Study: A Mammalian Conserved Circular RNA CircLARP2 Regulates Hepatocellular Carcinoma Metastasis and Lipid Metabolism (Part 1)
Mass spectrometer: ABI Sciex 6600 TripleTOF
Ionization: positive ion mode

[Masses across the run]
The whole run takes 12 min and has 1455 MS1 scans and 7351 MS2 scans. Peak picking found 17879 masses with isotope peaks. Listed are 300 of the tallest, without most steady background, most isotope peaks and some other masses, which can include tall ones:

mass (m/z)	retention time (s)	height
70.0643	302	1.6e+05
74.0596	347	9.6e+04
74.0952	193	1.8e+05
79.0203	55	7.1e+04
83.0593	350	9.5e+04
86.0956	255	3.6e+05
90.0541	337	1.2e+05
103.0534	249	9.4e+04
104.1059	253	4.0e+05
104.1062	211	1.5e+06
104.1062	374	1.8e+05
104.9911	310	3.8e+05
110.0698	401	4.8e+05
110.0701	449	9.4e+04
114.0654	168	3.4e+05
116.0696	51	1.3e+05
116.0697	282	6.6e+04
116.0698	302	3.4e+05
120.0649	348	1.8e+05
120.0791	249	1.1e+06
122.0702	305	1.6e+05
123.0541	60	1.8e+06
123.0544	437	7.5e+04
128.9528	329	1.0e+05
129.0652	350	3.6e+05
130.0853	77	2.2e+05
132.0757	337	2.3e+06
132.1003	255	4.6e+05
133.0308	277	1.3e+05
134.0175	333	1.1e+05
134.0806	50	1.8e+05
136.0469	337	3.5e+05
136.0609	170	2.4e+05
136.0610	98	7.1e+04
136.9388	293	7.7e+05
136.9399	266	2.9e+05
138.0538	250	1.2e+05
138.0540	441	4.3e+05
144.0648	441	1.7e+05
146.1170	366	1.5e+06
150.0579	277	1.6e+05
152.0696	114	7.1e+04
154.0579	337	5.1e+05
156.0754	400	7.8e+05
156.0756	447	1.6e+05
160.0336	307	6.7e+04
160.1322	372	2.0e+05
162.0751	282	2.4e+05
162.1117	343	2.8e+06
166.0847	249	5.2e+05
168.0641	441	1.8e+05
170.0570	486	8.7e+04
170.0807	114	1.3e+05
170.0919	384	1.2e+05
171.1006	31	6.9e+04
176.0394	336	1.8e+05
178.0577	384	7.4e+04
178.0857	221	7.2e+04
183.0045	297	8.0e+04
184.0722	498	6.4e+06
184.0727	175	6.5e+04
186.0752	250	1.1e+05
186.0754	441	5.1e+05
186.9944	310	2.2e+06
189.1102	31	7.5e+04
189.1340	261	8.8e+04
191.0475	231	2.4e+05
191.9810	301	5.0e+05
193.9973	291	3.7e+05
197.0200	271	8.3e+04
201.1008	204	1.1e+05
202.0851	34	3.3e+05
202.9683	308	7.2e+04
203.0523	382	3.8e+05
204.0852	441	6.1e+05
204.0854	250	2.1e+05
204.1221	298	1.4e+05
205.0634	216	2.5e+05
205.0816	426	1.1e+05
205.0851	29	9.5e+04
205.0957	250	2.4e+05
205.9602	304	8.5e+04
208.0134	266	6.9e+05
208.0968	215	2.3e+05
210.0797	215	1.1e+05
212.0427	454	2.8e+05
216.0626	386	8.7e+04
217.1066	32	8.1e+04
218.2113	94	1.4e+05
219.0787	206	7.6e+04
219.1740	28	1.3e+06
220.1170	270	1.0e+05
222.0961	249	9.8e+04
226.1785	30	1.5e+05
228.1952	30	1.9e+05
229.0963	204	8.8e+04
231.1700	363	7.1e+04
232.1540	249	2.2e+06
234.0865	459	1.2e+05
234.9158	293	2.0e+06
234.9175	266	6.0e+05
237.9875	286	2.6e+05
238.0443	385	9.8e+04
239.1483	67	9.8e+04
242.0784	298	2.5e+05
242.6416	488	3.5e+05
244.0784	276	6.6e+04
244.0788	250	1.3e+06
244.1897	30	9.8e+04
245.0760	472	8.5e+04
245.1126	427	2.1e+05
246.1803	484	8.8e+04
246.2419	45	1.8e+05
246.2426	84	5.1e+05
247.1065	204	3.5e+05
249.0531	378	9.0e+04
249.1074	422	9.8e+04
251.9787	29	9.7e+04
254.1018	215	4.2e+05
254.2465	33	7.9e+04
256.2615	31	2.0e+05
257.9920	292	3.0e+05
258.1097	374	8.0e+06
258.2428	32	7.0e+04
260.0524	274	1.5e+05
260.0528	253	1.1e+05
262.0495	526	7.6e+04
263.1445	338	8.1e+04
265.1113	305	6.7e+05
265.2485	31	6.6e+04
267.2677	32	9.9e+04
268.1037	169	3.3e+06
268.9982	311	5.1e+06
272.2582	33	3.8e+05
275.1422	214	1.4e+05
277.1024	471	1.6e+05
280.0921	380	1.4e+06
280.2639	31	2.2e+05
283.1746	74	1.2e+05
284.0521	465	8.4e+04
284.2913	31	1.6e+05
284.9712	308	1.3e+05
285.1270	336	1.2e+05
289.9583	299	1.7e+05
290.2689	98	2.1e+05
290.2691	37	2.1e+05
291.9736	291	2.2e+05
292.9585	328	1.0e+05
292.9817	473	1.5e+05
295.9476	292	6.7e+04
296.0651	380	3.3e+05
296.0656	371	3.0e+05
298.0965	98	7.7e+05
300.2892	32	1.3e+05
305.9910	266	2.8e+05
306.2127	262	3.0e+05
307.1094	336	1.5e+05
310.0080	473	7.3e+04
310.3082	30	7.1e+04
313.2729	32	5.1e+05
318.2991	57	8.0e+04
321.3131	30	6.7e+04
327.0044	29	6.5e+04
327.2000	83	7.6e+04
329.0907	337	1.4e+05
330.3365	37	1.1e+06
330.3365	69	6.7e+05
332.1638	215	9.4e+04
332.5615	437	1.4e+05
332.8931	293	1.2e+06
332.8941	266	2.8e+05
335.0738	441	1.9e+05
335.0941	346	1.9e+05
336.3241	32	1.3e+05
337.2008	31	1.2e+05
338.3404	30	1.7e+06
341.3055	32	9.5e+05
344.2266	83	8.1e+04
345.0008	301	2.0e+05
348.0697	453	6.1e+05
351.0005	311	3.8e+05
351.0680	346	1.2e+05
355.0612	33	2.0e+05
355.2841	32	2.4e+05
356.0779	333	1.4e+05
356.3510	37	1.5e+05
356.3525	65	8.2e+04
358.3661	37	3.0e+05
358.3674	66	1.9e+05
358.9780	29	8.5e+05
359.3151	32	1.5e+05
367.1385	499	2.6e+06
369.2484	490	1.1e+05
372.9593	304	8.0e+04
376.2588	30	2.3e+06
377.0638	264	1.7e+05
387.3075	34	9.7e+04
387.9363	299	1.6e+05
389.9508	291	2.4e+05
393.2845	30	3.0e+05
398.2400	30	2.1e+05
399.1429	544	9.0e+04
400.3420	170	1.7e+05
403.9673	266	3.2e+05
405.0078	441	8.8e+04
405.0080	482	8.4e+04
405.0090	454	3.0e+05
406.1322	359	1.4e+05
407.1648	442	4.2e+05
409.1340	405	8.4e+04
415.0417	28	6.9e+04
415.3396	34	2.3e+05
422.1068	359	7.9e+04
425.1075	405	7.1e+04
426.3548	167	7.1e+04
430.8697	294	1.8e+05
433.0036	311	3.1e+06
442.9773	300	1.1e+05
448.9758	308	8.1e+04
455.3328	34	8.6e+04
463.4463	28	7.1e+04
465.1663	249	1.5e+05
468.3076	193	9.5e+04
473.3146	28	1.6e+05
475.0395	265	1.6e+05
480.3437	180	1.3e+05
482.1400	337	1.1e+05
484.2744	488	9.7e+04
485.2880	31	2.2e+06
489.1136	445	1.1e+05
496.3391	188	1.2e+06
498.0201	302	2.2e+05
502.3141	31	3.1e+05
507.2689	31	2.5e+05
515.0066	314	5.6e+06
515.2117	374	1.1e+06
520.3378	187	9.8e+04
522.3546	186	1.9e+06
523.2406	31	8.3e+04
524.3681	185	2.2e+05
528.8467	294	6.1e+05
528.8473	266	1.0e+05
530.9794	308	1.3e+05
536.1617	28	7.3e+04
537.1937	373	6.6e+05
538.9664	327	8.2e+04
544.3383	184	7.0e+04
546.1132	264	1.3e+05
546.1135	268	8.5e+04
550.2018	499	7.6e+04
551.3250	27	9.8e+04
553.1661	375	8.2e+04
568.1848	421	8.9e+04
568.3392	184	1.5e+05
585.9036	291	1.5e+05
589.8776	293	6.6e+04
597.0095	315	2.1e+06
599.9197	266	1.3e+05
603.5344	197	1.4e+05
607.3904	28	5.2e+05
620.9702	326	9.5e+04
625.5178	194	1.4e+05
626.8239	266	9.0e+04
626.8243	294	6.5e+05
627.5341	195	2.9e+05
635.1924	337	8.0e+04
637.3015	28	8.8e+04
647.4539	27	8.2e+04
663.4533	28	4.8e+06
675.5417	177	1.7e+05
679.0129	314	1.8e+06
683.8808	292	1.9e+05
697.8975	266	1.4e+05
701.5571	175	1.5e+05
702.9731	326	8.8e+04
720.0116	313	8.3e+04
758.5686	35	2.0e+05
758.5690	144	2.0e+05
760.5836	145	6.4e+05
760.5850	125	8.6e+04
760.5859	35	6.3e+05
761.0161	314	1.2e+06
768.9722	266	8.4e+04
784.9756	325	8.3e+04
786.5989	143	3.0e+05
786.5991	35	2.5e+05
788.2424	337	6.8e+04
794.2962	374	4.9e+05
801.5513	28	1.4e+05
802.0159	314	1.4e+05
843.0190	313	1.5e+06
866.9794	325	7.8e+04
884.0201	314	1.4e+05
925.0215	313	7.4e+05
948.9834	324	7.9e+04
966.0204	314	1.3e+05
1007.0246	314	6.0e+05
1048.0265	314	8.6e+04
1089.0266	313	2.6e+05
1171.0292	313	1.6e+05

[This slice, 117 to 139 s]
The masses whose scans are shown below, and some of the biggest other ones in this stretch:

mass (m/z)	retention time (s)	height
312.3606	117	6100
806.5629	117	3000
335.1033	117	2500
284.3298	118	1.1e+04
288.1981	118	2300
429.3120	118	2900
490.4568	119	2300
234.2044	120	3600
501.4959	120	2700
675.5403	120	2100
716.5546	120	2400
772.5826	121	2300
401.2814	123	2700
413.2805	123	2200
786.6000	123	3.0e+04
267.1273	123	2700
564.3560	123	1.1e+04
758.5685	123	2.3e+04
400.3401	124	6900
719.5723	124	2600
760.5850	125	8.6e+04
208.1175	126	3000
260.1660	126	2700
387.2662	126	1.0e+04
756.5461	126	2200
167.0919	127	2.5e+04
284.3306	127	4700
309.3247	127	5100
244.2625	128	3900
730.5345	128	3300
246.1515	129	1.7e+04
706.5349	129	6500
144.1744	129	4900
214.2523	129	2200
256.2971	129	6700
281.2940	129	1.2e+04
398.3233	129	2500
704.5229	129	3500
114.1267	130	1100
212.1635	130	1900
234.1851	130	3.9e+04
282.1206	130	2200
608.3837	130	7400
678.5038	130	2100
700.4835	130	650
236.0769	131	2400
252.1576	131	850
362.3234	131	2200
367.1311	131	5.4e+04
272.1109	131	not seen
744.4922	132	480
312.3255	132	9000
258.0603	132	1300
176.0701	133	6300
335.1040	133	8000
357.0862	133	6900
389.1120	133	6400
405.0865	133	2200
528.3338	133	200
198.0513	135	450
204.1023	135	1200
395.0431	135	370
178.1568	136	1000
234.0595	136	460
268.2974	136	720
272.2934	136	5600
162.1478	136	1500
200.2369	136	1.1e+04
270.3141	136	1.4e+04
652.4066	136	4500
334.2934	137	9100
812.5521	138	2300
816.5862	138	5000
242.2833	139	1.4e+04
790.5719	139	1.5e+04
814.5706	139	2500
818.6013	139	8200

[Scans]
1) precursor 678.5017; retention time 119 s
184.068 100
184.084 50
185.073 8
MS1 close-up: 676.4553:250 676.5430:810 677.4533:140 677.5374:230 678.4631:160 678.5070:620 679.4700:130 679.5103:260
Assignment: The ion is C36H73NO8P+. A better scan would help confirm this. Much of the strong signal is not assigned to this ion.

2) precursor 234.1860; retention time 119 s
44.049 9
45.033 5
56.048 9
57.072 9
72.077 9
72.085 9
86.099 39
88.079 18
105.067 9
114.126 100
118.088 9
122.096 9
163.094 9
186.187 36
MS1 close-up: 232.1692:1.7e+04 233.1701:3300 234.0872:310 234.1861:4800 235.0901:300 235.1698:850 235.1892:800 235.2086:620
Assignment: Small ions: 122.096 C8H12N+, 44.049 C2H6N+. Formula: undetermined. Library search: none.

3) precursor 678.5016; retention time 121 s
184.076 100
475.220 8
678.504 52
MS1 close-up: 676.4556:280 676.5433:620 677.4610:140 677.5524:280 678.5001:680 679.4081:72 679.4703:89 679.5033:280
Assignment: Probably PC 28:0, C36H72NO8P, as [M+H]+. A better scan would help confirm this. (p = 0.90).
Peaks:
184.076 C12H10NO+
678.504 precursor

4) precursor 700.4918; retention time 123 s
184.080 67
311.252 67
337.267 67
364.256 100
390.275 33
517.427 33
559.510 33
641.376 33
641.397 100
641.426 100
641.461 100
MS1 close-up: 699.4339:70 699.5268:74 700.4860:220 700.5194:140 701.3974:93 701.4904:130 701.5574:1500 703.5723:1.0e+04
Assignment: Comes out with scan 3, and the two masses fit one molecule, C36H72NO8P, as [M+H]+ there and [M+Na]+ here. The ion is then C36H72NNaO8P+.

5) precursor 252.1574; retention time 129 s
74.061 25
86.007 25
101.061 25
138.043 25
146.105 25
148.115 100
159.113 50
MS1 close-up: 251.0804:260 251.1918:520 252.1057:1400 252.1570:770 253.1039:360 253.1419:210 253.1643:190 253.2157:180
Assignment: Ion formula probably C12H23NNaO3+. This ion alone may not settle the call. Much of the strong signal is not assigned to this ion. The spectrum may be mixed.

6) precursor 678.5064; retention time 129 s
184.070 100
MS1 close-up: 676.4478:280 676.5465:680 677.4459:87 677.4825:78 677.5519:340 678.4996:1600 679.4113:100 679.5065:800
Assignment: The ion is C36H73NO8P+. A better scan would help confirm this.

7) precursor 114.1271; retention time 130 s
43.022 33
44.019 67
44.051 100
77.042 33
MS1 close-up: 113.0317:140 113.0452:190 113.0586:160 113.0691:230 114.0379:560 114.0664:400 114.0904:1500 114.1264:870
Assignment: Ion formula probably C7H16N+. Much of the strong signal is not assigned to this ion. The spectrum may be mixed.

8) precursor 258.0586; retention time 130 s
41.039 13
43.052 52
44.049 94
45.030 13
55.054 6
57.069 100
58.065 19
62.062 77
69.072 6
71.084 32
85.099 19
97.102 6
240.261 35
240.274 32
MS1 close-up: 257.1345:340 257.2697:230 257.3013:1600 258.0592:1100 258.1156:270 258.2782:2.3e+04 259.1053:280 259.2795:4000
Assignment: Small ions: 58.065 C3H8N+, 57.069 C4H9+, 55.054 C4H7+, 44.049 C2H6N+, 41.039 C3H5+. Formula: undetermined. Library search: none. The spectrum may be mixed.

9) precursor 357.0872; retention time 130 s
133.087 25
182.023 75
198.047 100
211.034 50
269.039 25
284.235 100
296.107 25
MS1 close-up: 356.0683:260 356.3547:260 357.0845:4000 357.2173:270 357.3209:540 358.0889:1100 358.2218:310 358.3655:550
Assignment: Tentatively Penicillin G, CC1(C)SC2C(NC(=O)Cc3ccccc3)C(=O)N2C1C(=O)O or a related isomer (C16H18N2O4S, [M+Na]+). (p = 0.64).
Peaks:
269.039 C14H9N2O2S+

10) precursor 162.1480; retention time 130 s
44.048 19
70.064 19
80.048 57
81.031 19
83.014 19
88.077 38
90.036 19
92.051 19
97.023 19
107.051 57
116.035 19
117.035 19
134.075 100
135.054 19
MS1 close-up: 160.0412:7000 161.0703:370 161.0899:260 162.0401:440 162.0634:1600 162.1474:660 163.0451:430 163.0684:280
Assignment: Small ions: 44.048 C2H6N+. Formula: undetermined. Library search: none. The spectrum may be mixed.

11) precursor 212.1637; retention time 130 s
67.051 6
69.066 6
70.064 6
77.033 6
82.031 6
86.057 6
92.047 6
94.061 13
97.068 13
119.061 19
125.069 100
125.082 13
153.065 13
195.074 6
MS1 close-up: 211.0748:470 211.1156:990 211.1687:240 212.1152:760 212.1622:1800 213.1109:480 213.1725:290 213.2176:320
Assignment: Ion formula probably C12H22NO2+. This ion alone may not settle the call. Much of the strong signal is not assigned to this ion.

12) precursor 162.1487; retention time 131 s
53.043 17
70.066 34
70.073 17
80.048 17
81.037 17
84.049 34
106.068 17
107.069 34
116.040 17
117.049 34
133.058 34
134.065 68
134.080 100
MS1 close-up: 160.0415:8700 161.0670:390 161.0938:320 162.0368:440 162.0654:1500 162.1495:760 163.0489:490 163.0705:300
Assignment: Formula: undetermined. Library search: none. The spectrum may be mixed.

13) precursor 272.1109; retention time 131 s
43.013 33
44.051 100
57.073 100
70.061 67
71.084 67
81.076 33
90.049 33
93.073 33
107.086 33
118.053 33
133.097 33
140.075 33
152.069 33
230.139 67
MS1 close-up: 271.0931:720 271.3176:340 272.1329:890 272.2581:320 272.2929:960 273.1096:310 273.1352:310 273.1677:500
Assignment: Ion formula probably C10H19NNaO6+. This ion alone may not settle the call. Much of the strong signal is not assigned to this ion.

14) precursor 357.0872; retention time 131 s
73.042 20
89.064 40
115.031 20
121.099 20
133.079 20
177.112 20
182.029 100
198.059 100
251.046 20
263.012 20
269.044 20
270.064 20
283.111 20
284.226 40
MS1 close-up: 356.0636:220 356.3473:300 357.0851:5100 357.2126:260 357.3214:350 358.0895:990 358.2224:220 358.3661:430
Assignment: [M+Na]+ of C16H18N2O4S; probably Penicillin G, CC1(C)SC2C(NC(=O)Cc3ccccc3)C(=O)N2C1C(=O)O or a near isomer. (p = 0.83). Likely class: Peptidomimetics. A better scan would help confirm this.
Peaks:
133.079 C5H13N2S+
198.059 C9H12NO2S+ loss of C7H6NNaO2

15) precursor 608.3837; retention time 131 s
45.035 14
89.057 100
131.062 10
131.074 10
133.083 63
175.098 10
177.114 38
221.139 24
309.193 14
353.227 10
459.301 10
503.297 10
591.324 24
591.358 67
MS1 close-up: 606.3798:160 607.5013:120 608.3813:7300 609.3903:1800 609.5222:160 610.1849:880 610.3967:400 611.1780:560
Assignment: Ion formula probably C26H58NO14+. This ion alone may not settle the call. Much of the strong signal is not assigned to this ion.

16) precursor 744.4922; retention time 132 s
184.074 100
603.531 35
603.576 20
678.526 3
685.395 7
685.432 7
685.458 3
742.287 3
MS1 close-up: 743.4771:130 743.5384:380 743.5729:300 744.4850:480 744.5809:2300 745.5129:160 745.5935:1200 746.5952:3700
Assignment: Tentatively the lipid PC 30:0 (C38H76NO8P, [M+K]+). This ion alone may not settle the call. (p = 0.63) The spectrum may be mixed.

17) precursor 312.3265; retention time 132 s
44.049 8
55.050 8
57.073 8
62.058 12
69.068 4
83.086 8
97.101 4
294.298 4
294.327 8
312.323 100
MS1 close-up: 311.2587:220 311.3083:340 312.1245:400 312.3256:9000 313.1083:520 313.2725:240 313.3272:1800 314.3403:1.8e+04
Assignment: Ion formula probably C20H42NO+. May be an in-source fragment.

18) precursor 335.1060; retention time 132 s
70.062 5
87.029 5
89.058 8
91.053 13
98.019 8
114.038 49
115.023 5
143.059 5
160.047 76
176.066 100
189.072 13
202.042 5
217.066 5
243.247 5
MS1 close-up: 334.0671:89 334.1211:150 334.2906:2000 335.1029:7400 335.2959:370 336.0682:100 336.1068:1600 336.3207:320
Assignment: Comes out with scan 14, and together they fit one molecule, C16H18N2O4S, as [M+Na]+ there and [M+H]+ here. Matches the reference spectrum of Penicillin G. Formula C16H18N2O4S, ion [M+H]+, structure C12SC(C)(C)C(C(=O)O)N1C(=O)C2N=C(O)Cc1ccccc1.
Peaks:
91.053 C7H7+ benzyl/tropylium
114.038 C5H8NS+
143.059 C9H7N2+ loss of C7H12O4S
189.072 C12H13S+ loss of C4H6N2O4

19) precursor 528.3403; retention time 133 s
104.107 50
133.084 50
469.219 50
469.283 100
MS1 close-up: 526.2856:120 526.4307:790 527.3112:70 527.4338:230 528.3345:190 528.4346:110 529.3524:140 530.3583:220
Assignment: Ion formula probably C26H52NNaO6P+. This ion alone may not settle the call. Much of the strong signal is not assigned to this ion.

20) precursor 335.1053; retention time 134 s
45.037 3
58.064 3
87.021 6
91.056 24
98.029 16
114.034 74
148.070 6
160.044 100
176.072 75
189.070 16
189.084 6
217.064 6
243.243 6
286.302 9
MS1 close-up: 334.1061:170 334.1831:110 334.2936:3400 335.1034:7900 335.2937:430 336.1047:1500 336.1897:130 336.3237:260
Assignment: Appears at about the same time as scan 14, and the two masses fit one molecule, C16H18N2O4S, as [M+Na]+ there and [M+H]+ here. C16H18N2O4S, [M+H]+: Penicillin G or an isomer (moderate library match). CC1(C)SC2C(N=C(O)Cc3ccccc3)C(=O)N2C1C(=O)O.
Peaks:
91.056 C4H11S+
160.044 C6H10NO2S+ loss of C10H9NO2
176.072 C10H10NO2+ loss of C6H9NO2S

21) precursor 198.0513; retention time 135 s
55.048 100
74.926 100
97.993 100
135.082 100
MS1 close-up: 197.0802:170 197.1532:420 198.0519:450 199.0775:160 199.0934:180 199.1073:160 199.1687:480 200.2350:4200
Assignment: Ion formula probably C10H9NNaO2+. This ion alone may not settle the call. Much of the strong signal is not assigned to this ion. The spectrum may be mixed.

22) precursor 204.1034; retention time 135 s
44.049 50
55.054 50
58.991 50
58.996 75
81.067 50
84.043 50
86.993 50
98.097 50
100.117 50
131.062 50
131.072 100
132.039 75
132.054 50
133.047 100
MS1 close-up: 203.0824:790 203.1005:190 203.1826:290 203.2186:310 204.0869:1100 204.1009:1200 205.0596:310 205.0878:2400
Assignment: Small ions: 98.097 C6H12N+, 55.054 C4H7+, 44.049 C2H6N+. Formula: undetermined. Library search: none. The spectrum may be mixed.

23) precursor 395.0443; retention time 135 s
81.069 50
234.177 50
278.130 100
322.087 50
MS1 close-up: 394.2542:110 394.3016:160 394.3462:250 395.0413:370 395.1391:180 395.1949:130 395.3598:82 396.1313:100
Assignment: Ion formula probably C16H17KN2NaO4S+. This ion alone may not settle the call. The spectrum may be mixed.

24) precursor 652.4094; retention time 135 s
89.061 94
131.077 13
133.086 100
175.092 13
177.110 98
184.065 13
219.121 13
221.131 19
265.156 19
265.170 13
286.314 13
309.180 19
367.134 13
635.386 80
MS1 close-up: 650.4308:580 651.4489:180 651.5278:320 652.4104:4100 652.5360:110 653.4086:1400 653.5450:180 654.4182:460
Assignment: Likely HO-PEG14-OH, OCCOCCOCCOCCOCCOCCOCCOCCOCCOCCOCCOCCOCCOCCO (C28H58O15, [M+NH4]+).

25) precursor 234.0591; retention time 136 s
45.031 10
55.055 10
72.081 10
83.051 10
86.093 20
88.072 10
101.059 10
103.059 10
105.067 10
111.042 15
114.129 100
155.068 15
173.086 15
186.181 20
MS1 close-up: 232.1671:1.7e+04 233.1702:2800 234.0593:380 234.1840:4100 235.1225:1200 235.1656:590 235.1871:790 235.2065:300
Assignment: Small ions: 72.081 C4H10N+, 55.055 C4H7+. Formula: undetermined. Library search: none. The spectrum may be mixed.

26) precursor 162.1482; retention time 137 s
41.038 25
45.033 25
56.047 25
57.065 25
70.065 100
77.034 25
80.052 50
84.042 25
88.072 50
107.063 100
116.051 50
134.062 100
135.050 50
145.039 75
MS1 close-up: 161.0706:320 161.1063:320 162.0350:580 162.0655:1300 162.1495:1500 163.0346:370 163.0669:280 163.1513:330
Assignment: Small ions: 45.033 C2H5O+. Formula: undetermined. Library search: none. The spectrum may be mixed.

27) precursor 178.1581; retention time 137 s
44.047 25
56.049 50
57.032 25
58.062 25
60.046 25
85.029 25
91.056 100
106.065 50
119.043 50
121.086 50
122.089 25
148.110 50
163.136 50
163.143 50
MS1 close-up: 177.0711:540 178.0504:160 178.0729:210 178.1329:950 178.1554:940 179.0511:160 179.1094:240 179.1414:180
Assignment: The ion is C12H20N+. A better scan would help confirm this. Much of the strong signal is not assigned to this ion. The spectrum may be mixed.

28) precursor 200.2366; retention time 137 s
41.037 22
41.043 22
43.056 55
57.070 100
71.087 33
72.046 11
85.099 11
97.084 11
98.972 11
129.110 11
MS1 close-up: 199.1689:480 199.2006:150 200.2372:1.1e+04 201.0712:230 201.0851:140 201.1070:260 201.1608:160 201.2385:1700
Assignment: The ion is C13H30N+. A better scan would help confirm this. (p = 0.98).
Peaks:
41.037 C3H5+
57.070 C4H9+ loss of C9H21N
71.087 C5H11+ loss of C8H19N

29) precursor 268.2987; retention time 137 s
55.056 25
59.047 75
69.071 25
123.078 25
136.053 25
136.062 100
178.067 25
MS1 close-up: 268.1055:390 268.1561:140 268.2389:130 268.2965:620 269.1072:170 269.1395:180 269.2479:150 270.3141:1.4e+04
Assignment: Ion formula probably C18H38N+. A better scan would help confirm this. Much of the strong signal is not assigned to this ion. The spectrum may be mixed.

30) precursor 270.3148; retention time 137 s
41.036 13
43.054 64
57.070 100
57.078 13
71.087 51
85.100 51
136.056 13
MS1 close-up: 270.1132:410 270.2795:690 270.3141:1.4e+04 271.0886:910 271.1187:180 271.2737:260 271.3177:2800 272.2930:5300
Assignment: The ion is C18H40N+. (p = 1.00).
Peaks:
43.054 C3H7+
57.070 C4H9+
71.087 C5H11+ loss of C13H29N
85.100 C6H13+ loss of C12H27N

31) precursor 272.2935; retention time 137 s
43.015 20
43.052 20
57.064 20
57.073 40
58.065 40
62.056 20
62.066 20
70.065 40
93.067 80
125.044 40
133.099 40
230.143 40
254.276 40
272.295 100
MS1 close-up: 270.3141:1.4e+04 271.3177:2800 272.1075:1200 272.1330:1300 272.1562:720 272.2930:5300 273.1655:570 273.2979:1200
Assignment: Small ions: 70.065 C4H8N+, 58.065 C3H8N+. Formula: undetermined. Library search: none.

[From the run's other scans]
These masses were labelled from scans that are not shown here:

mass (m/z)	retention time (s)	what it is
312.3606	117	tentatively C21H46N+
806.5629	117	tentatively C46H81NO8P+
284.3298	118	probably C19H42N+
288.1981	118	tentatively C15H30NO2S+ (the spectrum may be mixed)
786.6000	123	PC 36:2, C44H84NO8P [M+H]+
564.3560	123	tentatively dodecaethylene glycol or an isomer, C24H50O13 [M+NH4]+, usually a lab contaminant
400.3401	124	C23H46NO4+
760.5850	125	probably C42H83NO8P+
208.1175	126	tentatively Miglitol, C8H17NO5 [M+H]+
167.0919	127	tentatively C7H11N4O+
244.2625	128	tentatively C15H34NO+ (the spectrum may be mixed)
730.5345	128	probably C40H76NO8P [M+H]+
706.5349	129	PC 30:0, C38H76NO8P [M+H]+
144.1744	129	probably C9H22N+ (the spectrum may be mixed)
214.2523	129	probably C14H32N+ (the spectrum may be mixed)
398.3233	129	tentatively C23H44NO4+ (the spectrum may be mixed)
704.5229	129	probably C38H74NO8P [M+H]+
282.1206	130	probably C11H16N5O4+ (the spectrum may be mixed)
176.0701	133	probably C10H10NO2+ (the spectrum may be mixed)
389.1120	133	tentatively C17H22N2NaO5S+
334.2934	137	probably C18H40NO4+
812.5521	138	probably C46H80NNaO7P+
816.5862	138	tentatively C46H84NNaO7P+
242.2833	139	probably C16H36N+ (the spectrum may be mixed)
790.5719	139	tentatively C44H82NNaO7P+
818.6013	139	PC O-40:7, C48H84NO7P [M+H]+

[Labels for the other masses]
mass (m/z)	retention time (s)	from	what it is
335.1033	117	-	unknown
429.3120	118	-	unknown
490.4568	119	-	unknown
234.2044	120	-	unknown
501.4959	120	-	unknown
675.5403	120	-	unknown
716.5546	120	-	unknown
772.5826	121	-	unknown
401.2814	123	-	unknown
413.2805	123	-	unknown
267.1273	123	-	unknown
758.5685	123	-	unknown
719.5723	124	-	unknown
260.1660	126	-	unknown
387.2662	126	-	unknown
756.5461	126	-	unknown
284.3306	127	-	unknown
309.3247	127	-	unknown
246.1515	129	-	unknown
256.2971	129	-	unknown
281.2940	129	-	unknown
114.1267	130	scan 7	tentatively C7H16N+ (the spectrum may be mixed)
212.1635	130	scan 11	tentatively C12H22NO2+ (the spectrum may be mixed)
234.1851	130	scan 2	unknown
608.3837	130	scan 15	tentatively C26H58NO14+ (the spectrum may be mixed)
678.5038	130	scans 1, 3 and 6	likely PC 28:0, C36H72NO8P [M+H]+
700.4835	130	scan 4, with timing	probably [M+Na]+ of the molecule that gives 678.5038 (likely PC 28:0)
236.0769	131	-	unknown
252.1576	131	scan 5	tentatively C12H23NNaO3+ (the spectrum may be mixed)
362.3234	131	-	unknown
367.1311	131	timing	probably [M+H]+ of the molecule that gives 389.1120 (tentatively C17H22N2O5S)
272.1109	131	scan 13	tentatively C10H19NNaO6+ (the spectrum may be mixed) (not in the survey scan, so doubtful)
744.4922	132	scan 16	tentatively PC 30:0, C38H76NO8P [M+K]+ (the spectrum may be mixed)
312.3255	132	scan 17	tentatively C20H42NO+
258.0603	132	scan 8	unknown
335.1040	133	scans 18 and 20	putatively Penicillin G, C16H18N2O4S [M+H]+
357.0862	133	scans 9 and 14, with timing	probably [M+Na]+ of the molecule that gives 335.1040 (putatively Penicillin G)
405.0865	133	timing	probably [M+K]+ of the molecule that gives 389.1120 (tentatively C17H22N2O5S)
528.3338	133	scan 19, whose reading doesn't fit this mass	unknown
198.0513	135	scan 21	tentatively C10H9NNaO2+ (the spectrum may be mixed)
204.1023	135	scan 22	unknown
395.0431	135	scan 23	tentatively C16H17KN2NaO4S+ (the spectrum may be mixed)
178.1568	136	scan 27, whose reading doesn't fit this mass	unknown
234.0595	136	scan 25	unknown
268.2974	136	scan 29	tentatively C18H38N+ (the spectrum may be mixed)
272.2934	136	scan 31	unknown
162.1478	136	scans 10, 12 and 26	unknown
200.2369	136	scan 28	probably C13H30N+
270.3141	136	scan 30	C18H40N+
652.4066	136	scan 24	likely HO-PEG14-OH, C28H58O15 [M+NH4]+, usually a lab contaminant
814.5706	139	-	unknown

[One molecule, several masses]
- At 130 s, 2 masses probably come from one molecule, likely PC 28:0 (C36H72NO8P): 678.5038 [M+H]+ and 700.4835 [M+Na]+.
- At 133 s, 2 masses probably come from one molecule, putatively Penicillin G (C16H18N2O4S): 335.1040 [M+H]+ and 357.0862 [M+Na]+.
- At 133 s, 3 masses probably come from one molecule, C17H22N2O5S: 389.1120 [M+Na]+, 367.1311 [M+H]+ and 405.0865 [M+K]+.